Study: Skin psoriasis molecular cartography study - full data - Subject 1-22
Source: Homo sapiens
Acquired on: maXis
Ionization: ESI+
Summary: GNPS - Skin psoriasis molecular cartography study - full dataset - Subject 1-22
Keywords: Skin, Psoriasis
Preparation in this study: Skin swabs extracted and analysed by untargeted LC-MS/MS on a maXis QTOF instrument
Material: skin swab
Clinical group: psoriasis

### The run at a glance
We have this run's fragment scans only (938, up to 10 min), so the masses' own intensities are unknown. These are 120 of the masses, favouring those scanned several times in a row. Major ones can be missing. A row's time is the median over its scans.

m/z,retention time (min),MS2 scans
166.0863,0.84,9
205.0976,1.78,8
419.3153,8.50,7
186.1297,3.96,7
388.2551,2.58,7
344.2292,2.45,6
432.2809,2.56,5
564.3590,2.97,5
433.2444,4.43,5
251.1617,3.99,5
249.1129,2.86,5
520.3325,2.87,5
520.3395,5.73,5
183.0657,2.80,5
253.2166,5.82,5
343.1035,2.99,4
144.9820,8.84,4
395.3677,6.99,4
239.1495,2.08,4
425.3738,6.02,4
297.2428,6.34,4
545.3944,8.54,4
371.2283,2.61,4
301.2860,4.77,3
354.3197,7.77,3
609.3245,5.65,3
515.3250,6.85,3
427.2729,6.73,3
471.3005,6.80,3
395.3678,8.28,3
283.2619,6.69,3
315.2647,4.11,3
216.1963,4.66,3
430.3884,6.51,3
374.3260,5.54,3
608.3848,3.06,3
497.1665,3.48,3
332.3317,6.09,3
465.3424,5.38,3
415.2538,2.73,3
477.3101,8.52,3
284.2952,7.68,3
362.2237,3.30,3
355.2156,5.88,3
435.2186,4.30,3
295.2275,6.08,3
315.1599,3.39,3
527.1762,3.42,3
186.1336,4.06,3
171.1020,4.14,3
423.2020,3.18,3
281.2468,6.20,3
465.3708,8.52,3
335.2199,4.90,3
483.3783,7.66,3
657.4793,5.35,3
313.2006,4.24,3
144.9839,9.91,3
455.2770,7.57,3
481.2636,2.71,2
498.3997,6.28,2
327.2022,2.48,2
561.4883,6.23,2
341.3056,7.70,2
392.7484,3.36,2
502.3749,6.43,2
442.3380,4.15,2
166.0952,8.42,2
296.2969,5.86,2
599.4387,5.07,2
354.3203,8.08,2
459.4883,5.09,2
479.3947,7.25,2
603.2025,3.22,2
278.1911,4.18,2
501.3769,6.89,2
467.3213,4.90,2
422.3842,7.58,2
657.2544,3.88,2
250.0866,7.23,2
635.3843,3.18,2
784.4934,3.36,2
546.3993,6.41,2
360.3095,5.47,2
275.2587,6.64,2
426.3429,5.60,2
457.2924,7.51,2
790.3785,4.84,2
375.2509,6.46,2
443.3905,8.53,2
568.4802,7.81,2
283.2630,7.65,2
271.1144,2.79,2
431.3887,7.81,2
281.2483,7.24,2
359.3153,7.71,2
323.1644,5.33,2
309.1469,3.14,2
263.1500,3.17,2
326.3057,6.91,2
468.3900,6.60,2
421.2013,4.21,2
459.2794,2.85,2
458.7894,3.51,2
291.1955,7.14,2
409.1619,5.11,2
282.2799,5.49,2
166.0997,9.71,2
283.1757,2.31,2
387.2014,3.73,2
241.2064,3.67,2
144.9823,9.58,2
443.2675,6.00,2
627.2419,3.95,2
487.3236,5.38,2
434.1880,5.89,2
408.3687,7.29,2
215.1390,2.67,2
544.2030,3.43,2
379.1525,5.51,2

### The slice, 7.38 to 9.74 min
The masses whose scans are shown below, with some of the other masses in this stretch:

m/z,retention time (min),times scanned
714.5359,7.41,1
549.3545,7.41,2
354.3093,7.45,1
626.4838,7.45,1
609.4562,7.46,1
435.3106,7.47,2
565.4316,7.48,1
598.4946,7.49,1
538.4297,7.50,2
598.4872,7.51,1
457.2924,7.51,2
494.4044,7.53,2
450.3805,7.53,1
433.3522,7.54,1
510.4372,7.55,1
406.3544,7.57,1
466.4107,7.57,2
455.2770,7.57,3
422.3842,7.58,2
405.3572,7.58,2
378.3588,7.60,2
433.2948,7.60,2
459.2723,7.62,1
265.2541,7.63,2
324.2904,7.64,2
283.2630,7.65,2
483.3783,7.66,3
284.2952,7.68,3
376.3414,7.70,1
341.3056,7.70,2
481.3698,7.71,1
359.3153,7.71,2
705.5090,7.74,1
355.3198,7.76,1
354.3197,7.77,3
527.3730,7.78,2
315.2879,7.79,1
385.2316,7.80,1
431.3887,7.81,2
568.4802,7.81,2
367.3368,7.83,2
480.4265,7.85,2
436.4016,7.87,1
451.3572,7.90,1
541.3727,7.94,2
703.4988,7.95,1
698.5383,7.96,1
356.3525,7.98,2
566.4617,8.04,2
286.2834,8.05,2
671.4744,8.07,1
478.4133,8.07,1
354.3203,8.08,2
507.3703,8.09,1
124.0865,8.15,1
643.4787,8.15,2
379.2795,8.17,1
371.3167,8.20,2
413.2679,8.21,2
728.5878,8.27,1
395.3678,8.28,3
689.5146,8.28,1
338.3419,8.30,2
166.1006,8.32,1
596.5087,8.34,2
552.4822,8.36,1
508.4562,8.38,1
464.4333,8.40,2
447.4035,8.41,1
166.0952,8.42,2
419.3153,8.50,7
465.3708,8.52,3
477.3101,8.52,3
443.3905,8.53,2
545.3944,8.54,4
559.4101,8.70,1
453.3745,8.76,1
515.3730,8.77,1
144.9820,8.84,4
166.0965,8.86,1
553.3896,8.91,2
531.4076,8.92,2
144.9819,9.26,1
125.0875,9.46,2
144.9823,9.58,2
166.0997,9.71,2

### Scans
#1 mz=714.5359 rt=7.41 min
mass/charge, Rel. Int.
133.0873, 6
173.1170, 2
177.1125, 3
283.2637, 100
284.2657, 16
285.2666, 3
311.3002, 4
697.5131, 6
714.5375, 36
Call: [M+NH4]+ of C36H72O12; probably CCCCCCCCCCCCCCCC(=O)OCCOCCOCCOCCOCCOCCOCCOCCOCCOCCO or a near isomer. (p = 0.71) Likely class: Fatty Acyls.

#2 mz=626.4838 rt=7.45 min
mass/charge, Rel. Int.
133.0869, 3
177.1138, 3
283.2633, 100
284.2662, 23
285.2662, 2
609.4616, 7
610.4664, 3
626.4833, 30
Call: [M+NH4]+ of C32H64O10; a weak lead is CCCCCCCCCCCCCCCC(=O)OCCOCCOCCOCCOCCOCCOCCOCCO or something close to it. (p = 0.69) Likely class: Fatty Acyls.

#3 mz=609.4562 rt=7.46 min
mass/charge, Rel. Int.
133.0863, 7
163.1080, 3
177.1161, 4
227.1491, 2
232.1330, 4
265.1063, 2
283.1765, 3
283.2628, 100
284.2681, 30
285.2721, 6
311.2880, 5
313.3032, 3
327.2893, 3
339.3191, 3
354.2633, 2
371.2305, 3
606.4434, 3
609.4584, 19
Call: Comes out with scan 2, and together they fit one molecule, C32H64O10, as [M+NH4]+ there and [M+H]+ here. The ion is then C32H65O10+.

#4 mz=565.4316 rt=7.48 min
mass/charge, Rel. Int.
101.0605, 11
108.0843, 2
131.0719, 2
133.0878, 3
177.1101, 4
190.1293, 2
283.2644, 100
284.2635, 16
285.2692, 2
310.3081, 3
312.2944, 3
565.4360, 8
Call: Fragment formulas: 283.2644 C18H35O2+, 101.0605 C5H9O2+. [M+H]+ of C30H60O9; a weak lead is CCCCCCCCCCCCCCCC(=O)OCCOCCOCCOCCOCCOCCOCCO or something close to it. (p = 0.51)

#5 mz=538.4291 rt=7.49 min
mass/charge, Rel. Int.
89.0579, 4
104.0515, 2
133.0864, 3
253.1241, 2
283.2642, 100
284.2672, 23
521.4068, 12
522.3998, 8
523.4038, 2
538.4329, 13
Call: [M+NH4]+ of C28H56O8; a weak lead is CCCCCCCCCCCCCCCC(=O)OCCOCCOCCOCCOCCOCCO or something close to it. (p = 0.70) Likely class: Fatty Acyls.

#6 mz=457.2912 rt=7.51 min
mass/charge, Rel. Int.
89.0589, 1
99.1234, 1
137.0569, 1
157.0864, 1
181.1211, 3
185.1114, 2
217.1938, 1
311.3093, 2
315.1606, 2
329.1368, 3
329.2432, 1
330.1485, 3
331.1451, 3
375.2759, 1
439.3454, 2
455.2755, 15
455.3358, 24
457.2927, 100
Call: Tentative composition C26H42NaO5+. This ion alone may not settle the call.

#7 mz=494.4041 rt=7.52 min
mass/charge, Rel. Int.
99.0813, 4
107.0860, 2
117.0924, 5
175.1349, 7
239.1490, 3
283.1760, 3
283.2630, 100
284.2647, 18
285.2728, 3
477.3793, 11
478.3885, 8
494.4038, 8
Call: Mass differences fit NH3 to 477.3793. Peaks explained: 477.3793 C26H53O7+, 99.0813 C6H11O+. The ion is C26H56NO7+. Much of the strong signal is not assigned to this ion.

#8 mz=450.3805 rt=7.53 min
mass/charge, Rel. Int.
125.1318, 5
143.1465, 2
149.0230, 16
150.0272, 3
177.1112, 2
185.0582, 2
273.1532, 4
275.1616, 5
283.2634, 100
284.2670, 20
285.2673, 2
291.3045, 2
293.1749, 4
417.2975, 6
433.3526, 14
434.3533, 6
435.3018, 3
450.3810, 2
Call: Mass differences fit NH3 to 433.3526. Assigned ions: 433.3526 C24H49O6+, 125.1318 C9H17+. The ion is C24H52NO6+. Much of the strong signal is not assigned to this ion.

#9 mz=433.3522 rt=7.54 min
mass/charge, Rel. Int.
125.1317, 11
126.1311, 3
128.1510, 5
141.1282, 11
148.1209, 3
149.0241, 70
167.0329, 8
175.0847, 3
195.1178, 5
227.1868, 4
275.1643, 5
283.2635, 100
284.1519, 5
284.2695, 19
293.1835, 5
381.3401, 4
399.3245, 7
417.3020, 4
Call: Ion C24H49O6+, likely [M+H]+ of C24H48O6; structure open. (p = 0.73).
Ranked candidates for C24H48O6 [M+H]+:
0.38 2-[2-[2-(2-hydroxyethoxy)ethoxy]ethoxy]ethyl hexadecanoate, CCCCCCCCCCCCCCCC(=O)OCCOCCOCCOCCO
0.62 none of these

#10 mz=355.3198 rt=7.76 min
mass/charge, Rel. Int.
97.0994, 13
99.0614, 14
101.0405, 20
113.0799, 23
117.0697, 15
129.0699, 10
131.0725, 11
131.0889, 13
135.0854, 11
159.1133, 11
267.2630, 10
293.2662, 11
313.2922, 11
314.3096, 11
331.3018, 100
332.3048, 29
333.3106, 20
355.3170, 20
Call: Small ions: 129.0699 C10H9+, 117.0697 C9H9+. Formula: undetermined. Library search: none.

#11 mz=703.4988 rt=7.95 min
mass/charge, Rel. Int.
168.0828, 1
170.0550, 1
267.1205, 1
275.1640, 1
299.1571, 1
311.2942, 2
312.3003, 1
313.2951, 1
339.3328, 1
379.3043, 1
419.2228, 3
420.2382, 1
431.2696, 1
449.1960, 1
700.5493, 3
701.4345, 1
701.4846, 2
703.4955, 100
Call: Tentative composition C36H72NaO11+. This ion alone may not settle the call.

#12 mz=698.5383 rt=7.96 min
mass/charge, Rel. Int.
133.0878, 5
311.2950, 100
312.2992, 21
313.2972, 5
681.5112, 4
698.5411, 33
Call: Assigned product ions: 681.5112 C36H73O11+, 311.2950 C20H39O2+. [M+NH4]+ of C36H72O11; a weak lead is CCCCCCCCCCCCCCCCCC(=O)OCCOCCOCCOCCOCCOCCOCCOCCOCCO or something close to it. (p = 0.67) Likely class: Fatty Acyls.

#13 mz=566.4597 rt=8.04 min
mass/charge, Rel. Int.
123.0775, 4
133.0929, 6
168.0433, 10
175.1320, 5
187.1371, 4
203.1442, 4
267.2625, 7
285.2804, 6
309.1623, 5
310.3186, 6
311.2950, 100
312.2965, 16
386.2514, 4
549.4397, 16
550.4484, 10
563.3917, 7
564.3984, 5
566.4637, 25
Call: [M+NH4]+ of C30H60O8; a weak lead is CCCCCCCCCCCCCCCCCC(=O)OCCOCCOCCOCCOCCOCCO or something close to it. (p = 0.66) Likely class: Fatty Acyls. This scan alone may not settle the call.

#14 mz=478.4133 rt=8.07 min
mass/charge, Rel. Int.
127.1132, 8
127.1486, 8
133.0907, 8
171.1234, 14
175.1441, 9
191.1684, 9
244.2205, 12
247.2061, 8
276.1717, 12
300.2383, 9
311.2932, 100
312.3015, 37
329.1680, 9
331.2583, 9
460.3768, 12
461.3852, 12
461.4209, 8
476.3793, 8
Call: Mass differences fit NH3 to 461.3852. Tentative composition C26H56NO6+. This scan alone may not settle the call. Much of the strong signal is not assigned to this ion.

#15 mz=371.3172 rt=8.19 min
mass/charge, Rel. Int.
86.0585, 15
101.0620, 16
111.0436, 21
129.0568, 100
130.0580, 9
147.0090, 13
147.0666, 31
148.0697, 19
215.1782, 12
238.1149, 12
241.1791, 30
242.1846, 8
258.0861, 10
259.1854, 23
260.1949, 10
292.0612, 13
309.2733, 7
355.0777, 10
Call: The ion is C22H43O4+. This scan alone may not settle the call. Much of the strong signal is not assigned to this ion.

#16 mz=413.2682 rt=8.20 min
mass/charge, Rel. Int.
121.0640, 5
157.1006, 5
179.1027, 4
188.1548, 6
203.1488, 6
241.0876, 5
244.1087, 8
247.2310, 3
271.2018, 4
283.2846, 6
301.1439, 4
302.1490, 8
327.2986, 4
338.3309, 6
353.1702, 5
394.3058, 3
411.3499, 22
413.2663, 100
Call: The ion is C24H38NaO4+. This scan alone may not settle the call.

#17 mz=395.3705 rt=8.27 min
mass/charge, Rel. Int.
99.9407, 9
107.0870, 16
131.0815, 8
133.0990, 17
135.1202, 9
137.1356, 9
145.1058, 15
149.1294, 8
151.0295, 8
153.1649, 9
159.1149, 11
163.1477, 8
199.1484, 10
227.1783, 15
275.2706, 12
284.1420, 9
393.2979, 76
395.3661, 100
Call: Small ions: 163.1477 C12H19+, 153.1649 C11H21+. Formula: undetermined. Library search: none.

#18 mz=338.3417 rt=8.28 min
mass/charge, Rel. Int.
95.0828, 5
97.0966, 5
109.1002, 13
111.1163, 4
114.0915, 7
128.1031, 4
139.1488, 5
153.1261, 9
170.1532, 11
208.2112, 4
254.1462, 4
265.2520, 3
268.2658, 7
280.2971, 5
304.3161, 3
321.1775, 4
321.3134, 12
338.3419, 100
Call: Mass differences fit NH3 to 321.3134. A weak lead: FA 22:1 amide, C22H43NO, [M+H]+. (p = 0.56)

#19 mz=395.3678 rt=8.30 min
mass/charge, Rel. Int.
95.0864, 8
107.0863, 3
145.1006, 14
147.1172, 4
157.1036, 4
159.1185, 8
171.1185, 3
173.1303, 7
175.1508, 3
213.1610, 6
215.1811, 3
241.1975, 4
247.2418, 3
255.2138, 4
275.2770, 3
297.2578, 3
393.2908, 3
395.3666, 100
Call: Tentative composition C29H47+.

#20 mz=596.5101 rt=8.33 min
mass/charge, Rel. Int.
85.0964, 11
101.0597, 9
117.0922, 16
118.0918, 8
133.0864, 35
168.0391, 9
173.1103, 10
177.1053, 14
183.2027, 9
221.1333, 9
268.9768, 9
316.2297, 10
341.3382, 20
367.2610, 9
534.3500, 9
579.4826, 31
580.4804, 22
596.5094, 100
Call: Mass differences fit NH3 to 579.4826. Tentative composition C32H70NO8+.

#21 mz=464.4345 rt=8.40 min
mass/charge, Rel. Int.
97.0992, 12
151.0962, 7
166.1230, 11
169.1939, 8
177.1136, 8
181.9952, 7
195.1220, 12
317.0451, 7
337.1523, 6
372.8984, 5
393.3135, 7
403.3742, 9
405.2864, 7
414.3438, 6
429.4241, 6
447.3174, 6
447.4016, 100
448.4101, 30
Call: Ion C26H58NO5+, likely [M+NH4]+ of C26H54O5; structure open. This scan alone may not settle the call. (p = 0.70).
Ranked candidates for C26H54O5 [M+NH4]+:
0.27 2-[2-[2-(2-octadecoxyethoxy)ethoxy]ethoxy]ethanol, CCCCCCCCCCCCCCCCCCOCCOCCOCCOCCO
0.73 none of these

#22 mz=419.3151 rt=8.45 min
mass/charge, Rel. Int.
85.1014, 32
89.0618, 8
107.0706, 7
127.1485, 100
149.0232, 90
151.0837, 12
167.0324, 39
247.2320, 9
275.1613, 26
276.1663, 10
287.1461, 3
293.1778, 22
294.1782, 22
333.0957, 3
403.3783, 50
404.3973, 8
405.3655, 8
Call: The ion is C26H43O4+. This scan alone may not settle the call. (p = 0.96)

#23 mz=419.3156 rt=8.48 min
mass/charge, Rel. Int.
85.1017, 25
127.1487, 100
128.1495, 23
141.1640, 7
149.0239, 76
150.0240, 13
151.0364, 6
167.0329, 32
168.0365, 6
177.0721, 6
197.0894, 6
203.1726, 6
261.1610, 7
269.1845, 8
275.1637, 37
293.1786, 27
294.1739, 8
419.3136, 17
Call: Ion C26H43O4+, likely [M+H]+ of C26H42O4; structure open. (p = 0.90) Likely class: Benzene and substituted derivatives. This scan alone may not settle the call.

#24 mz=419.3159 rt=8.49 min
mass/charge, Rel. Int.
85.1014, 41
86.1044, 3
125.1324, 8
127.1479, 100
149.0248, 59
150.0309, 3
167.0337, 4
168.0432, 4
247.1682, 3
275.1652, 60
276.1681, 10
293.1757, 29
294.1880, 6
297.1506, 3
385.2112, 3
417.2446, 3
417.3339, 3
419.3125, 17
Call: [M+H]+ of C26H42O4; a weak lead is Diisononyl phthalate, CC(C)CCCCCCOC(=O)c1ccccc1C(=O)OCCCCCCC(C)C or something close to it. (p = 0.63). Likely class: Benzene and substituted derivatives.
Ranked candidates for C26H42O4 [M+H]+:
0.42 Diisononyl phthalate, CC(C)CCCCCCOC(=O)c1ccccc1C(=O)OCCCCCCC(C)C
0.10 Bis(3,5,5-trimethylhexyl) phthalate, CC(CCOC(=O)c1ccccc1C(=O)OCCC(C)CC(C)(C)C)CC(C)(C)C
0.07 Dinonyl phthalate, CCCCCCCCCOC(=O)c1ccccc1C(=O)OCCCCCCCCC
0.05 bis(2,3-dimethylheptan-2-yl) benzene-1,2-dicarboxylate, CCCCC(C)C(C)(C)OC(=O)c1ccccc1C(=O)OC(C)(C)C(C)CCCC
0.04 Di(2,6-dimethyl-4-heptyl) phthalate, CC(C)CC(CC(C)C)OC(=O)c1ccccc1C(=O)OC(CC(C)C)CC(C)C
0.32 none of these

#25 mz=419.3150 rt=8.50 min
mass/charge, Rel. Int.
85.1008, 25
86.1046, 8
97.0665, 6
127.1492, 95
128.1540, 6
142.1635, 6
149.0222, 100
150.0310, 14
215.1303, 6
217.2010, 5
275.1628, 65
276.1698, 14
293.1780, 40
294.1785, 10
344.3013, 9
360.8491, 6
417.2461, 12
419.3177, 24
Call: Peaks explained: 149.0222 C8H5O3+, 127.1492 C9H19+. [M+H]+ of C26H42O4; a weak lead is Diisononyl phthalate, CC(C)CCCCCCOC(=O)c1ccccc1C(=O)OCCCCCCC(C)C or something close to it. (p = 0.63). Likely class: Benzene and substituted derivatives.
Ranked candidates for C26H42O4 [M+H]+:
0.42 Diisononyl phthalate, CC(C)CCCCCCOC(=O)c1ccccc1C(=O)OCCCCCCC(C)C
0.10 Bis(3,5,5-trimethylhexyl) phthalate, CC(CCOC(=O)c1ccccc1C(=O)OCCC(C)CC(C)(C)C)CC(C)(C)C
0.07 Dinonyl phthalate, CCCCCCCCCOC(=O)c1ccccc1C(=O)OCCCCCCCCC
0.05 bis(2,3-dimethylheptan-2-yl) benzene-1,2-dicarboxylate, CCCCC(C)C(C)(C)OC(=O)c1ccccc1C(=O)OC(C)(C)C(C)CCCC
0.04 Di(2,6-dimethyl-4-heptyl) phthalate, CC(C)CC(CC(C)C)OC(=O)c1ccccc1C(=O)OC(CC(C)C)CC(C)C
0.32 none of these

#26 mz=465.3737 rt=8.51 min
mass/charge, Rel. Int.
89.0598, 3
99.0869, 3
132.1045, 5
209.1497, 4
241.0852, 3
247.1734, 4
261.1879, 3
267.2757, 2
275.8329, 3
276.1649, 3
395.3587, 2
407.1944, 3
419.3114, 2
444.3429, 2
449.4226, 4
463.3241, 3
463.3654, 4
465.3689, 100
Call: Tentative composition C30H50NaO2+. This ion alone may not settle the call.

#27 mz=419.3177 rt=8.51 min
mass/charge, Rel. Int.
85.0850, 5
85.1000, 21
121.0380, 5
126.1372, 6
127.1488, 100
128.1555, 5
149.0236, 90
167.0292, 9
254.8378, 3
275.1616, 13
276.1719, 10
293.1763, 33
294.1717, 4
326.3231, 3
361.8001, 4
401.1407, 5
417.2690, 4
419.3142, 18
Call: [M+H]+ of C26H42O4; a weak lead is Diisononyl phthalate, CC(C)CCCCCCOC(=O)c1ccccc1C(=O)OCCCCCCC(C)C or something close to it. (p = 0.63). Likely class: Benzene and substituted derivatives.
Ranked candidates for C26H42O4 [M+H]+:
0.42 Diisononyl phthalate, CC(C)CCCCCCOC(=O)c1ccccc1C(=O)OCCCCCCC(C)C
0.10 Bis(3,5,5-trimethylhexyl) phthalate, CC(CCOC(=O)c1ccccc1C(=O)OCCC(C)CC(C)(C)C)CC(C)(C)C
0.07 Dinonyl phthalate, CCCCCCCCCOC(=O)c1ccccc1C(=O)OCCCCCCCCC
0.05 bis(2,3-dimethylheptan-2-yl) benzene-1,2-dicarboxylate, CCCCC(C)C(C)(C)OC(=O)c1ccccc1C(=O)OC(C)(C)C(C)CCCC
0.04 Di(2,6-dimethyl-4-heptyl) phthalate, CC(C)CC(CC(C)C)OC(=O)c1ccccc1C(=O)OC(CC(C)C)CC(C)C
0.32 none of these

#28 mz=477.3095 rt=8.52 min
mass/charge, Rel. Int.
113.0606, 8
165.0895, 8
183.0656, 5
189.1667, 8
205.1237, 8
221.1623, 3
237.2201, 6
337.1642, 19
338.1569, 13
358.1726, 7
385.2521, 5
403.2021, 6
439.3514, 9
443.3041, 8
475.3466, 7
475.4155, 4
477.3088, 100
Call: Tentative composition C26H47NaO4P+. This scan alone may not settle the call.

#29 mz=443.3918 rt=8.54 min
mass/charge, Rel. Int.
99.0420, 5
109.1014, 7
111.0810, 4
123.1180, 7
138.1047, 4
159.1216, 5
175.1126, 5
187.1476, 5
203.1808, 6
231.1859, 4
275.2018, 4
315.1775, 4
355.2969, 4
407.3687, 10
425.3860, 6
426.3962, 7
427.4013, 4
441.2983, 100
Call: Mass differences fit 2 H2O to 407.3687. Tentative composition C30H51O2+. This scan alone may not settle the call. Much of the strong signal is not assigned to this ion.

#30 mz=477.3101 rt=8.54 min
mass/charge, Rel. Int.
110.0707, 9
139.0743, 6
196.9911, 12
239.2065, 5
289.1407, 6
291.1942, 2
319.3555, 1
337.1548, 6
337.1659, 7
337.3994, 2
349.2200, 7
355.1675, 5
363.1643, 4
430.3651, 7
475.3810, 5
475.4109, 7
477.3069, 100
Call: Tentative composition C26H47NaO4P+. This scan alone may not settle the call.

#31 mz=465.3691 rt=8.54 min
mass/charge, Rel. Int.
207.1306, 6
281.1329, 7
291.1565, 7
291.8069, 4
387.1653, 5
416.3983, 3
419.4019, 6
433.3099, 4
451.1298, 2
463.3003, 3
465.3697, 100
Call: Tentative composition C30H50NaO2+. This ion alone may not settle the call.

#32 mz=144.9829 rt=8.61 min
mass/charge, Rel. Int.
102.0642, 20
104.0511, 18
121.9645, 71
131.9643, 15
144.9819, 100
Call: Tentative composition C5H2N2NaS+. This scan alone may not settle the call.

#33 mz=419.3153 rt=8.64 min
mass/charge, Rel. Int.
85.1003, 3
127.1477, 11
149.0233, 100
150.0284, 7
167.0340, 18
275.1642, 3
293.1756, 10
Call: Fragments: 293.1756 C17H25O4+, 167.0340 C8H7O4+, 149.0233 C8H5O3+, 127.1477 C9H19+. [M+H]+ of C26H42O4; probably Diisononyl phthalate, CC(C)CCCCCCOC(=O)c1ccccc1C(=O)OCCCCCCC(C)C or a near isomer. (p = 0.73) Likely class: Benzene and substituted derivatives.

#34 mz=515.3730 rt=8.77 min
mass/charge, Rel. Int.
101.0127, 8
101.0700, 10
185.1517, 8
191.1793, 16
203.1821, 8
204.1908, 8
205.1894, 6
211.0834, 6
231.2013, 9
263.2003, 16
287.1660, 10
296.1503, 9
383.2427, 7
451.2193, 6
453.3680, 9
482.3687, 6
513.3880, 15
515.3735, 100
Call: Tentative composition C32H51O5+. This scan alone may not settle the call.

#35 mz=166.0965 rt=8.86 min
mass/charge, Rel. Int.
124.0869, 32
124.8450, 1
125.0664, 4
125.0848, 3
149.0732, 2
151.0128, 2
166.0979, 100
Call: Mass differences fit C2H2O to 124.0869. Ion C8H12N3O+, likely [M+H]+ of C8H11N3O; structure open. This scan alone may not settle the call. (p = 0.72).
Ranked candidates for C8H11N3O [M+H]+:
0.06 N-(2,5-dimethylpyrimidin-4-yl)acetamide, CC(=O)Nc1nc(C)ncc1C (in silico)
0.05 CC(=O)Nc1cnc(C)nc1C (in silico)
0.89 none of these

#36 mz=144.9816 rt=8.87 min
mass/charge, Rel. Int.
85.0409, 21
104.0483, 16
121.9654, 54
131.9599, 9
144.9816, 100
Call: Tentative composition C2H7ClO3P+. This scan alone may not settle the call.

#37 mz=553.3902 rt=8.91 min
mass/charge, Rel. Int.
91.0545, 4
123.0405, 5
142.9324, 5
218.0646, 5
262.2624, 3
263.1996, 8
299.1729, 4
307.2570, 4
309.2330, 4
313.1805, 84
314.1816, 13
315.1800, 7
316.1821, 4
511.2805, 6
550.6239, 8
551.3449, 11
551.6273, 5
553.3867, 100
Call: [M+Na]+ of C33H54O5; a weak lead is vitamin e succinate, Cc1c(C)c2c(c(C)c1OC(=O)CCC(=O)O)CCC(C)(CCCC(C)CCCC(C)CCCC(C)C)O2 or something close to it. This scan alone may not settle the call. (p = 0.53)

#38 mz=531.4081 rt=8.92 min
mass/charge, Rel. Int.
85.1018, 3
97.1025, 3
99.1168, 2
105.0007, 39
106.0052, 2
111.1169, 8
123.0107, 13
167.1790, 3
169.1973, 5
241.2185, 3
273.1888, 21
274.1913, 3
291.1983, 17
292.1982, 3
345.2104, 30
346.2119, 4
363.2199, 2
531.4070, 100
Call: Comes out with scan 37, and together they fit one molecule, C33H54O5, as [M+Na]+ there and [M+H]+ here. Going by this scan only: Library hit: CCCCCCCCCCCCOC(=O)CCSCCC(=O)OCCCCCCC(O)CCCCC; C30H58O5S; [M+H]+. Chain, branch and double-bond positions are not determined. Class: Organic acids and derivatives / Carboxylic acids and derivatives.

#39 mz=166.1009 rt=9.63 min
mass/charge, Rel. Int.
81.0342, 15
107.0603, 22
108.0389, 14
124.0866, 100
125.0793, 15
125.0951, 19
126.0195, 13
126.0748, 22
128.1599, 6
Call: Formula: undetermined. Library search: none.

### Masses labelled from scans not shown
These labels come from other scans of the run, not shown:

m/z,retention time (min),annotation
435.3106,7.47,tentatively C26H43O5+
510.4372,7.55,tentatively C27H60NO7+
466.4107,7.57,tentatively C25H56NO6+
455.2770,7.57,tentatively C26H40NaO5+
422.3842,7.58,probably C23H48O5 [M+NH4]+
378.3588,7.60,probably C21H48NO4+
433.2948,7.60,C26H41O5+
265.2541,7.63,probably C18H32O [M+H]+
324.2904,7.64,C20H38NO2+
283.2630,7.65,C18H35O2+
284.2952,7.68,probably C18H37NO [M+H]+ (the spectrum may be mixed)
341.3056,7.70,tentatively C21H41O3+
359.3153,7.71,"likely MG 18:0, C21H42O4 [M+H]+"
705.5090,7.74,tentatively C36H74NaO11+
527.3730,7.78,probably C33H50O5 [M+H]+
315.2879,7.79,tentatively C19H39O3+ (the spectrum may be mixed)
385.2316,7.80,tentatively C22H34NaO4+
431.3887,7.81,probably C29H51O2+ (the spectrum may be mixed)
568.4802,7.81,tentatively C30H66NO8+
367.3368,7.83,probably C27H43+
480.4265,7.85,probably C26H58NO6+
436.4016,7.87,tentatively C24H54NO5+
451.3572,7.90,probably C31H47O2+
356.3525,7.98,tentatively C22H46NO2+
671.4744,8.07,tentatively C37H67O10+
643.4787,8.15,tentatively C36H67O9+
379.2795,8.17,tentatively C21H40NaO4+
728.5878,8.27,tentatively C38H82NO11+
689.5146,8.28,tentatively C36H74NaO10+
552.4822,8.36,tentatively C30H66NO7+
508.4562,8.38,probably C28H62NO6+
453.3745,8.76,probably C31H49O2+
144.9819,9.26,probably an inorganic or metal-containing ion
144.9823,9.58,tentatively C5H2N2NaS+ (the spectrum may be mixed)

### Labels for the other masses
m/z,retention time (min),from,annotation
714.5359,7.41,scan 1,"likely CCCCCCCCCCCCCCCC(=O)OCCOCCOCCOCCOCCOCCOCCOCCOCCOCCO or an isomer, C36H72O12 [M+NH4]+, usually a lab contaminant"
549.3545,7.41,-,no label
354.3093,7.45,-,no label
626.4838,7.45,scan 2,"tentatively CCCCCCCCCCCCCCCC(=O)OCCOCCOCCOCCOCCOCCOCCOCCO or an isomer, C32H64O10 [M+NH4]+, usually a lab contaminant"
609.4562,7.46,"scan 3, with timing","probably [M+H]+ of the molecule that gives 626.4838 (C32H64O10), usually a lab contaminant"
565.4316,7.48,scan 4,"tentatively CCCCCCCCCCCCCCCC(=O)OCCOCCOCCOCCOCCOCCOCCO or an isomer, C30H60O9 [M+H]+, usually a lab contaminant"
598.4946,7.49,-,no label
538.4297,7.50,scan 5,"tentatively CCCCCCCCCCCCCCCC(=O)OCCOCCOCCOCCOCCOCCO or an isomer, C28H56O8 [M+NH4]+, usually a lab contaminant"
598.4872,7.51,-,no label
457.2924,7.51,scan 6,tentatively C26H42NaO5+
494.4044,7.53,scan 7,probably C26H56NO7+ (the spectrum may be mixed)
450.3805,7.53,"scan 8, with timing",probably [M+NH4]+ of the molecule that gives 433.3522 (C24H48O6)
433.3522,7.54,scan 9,probably C24H48O6 [M+H]+
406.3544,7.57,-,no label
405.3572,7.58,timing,probably [M+H]+ of the molecule that gives 422.3842 (C23H48O5)
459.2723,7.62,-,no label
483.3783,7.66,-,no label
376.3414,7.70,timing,probably [M+NH4]+ of the molecule that gives 359.3153 (likely MG 18:0)
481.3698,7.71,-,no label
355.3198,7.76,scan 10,no label
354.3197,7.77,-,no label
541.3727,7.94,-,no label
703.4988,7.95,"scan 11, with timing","probably [M+Na]+ of the molecule that gives 698.5383 (C36H72O11), usually a lab contaminant"
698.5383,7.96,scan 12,"tentatively CCCCCCCCCCCCCCCCCC(=O)OCCOCCOCCOCCOCCOCCOCCOCCOCCO or an isomer, C36H72O11 [M+NH4]+, usually a lab contaminant"
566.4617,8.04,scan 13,"tentatively CCCCCCCCCCCCCCCCCC(=O)OCCOCCOCCOCCOCCOCCO or an isomer, C30H60O8 [M+NH4]+, usually a lab contaminant"
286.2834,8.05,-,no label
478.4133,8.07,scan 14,tentatively C26H56NO6+ (the spectrum may be mixed)
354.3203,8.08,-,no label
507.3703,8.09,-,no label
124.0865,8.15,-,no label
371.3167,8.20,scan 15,probably C22H43O4+ (the spectrum may be mixed)
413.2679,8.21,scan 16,probably C24H38NaO4+
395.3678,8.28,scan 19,tentatively C29H47+
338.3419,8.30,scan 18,"tentatively FA 22:1 amide, C22H43NO [M+H]+, usually a lab contaminant"
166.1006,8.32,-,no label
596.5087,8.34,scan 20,tentatively C32H70NO8+
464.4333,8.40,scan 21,probably C26H54O5 [M+NH4]+
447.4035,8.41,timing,probably [M+H]+ of the molecule that gives 464.4333 (C26H54O5)
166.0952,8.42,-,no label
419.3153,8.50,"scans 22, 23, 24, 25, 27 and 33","likely Diisononyl phthalate or an isomer, C26H42O4 [M+H]+, usually a lab contaminant"
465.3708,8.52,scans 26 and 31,tentatively C30H50NaO2+
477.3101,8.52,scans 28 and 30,tentatively C26H47NaO4P+
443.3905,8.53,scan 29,tentatively C30H51O2+ (the spectrum may be mixed)
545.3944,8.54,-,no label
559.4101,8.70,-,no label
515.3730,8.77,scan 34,tentatively C32H51O5+
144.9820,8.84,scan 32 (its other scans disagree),tentatively C5H2N2NaS+
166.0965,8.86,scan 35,probably C8H11N3O [M+H]+
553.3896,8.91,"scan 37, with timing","tentatively vitamin e succinate or an isomer, C33H54O5 [M+Na]+, though it may just be [M+Na]+ of the molecule that gives 531.4076 (putatively CCCCCCCCCCCCOC(=O)CCSCCC(=O)OCCCCCCC(O)CCCCC or an isomer), usually a lab contaminant"
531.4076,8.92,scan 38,"putatively CCCCCCCCCCCCOC(=O)CCSCCC(=O)OCCCCCCC(O)CCCCC or an isomer, C30H58O5S [M+H]+, usually a lab contaminant"
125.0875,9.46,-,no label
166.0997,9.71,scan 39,no label

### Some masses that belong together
- At 7.45 min, 2 masses probably come from one molecule, tentatively CCCCCCCCCCCCCCCC(=O)OCCOCCOCCOCCOCCOCCOCCOCCO or an isomer (C32H64O10), usually a lab contaminant: 626.4838 [M+NH4]+ and 609.4562 [M+H]+.
- At 7.54 min, 2 masses probably come from one molecule, C24H48O6: 433.3522 [M+H]+ and 450.3805 [M+NH4]+.
- At 7.58 min, 2 masses probably come from one molecule, C23H48O5: 422.3842 [M+NH4]+ and 405.3572 [M+H]+.
- At 7.71 min, 2 masses probably come from one molecule, likely MG 18:0 (C21H42O4): 359.3153 [M+H]+ and 376.3414 [M+NH4]+.
- At 7.96 min, 2 masses probably come from one molecule, tentatively CCCCCCCCCCCCCCCCCC(=O)OCCOCCOCCOCCOCCOCCOCCOCCOCCO or an isomer (C36H72O11), usually a lab contaminant: 698.5383 [M+NH4]+ and 703.4988 [M+Na]+.
- At 8.40 min, 2 masses probably come from one molecule, C26H54O5: 464.4333 [M+NH4]+ and 447.4035 [M+H]+.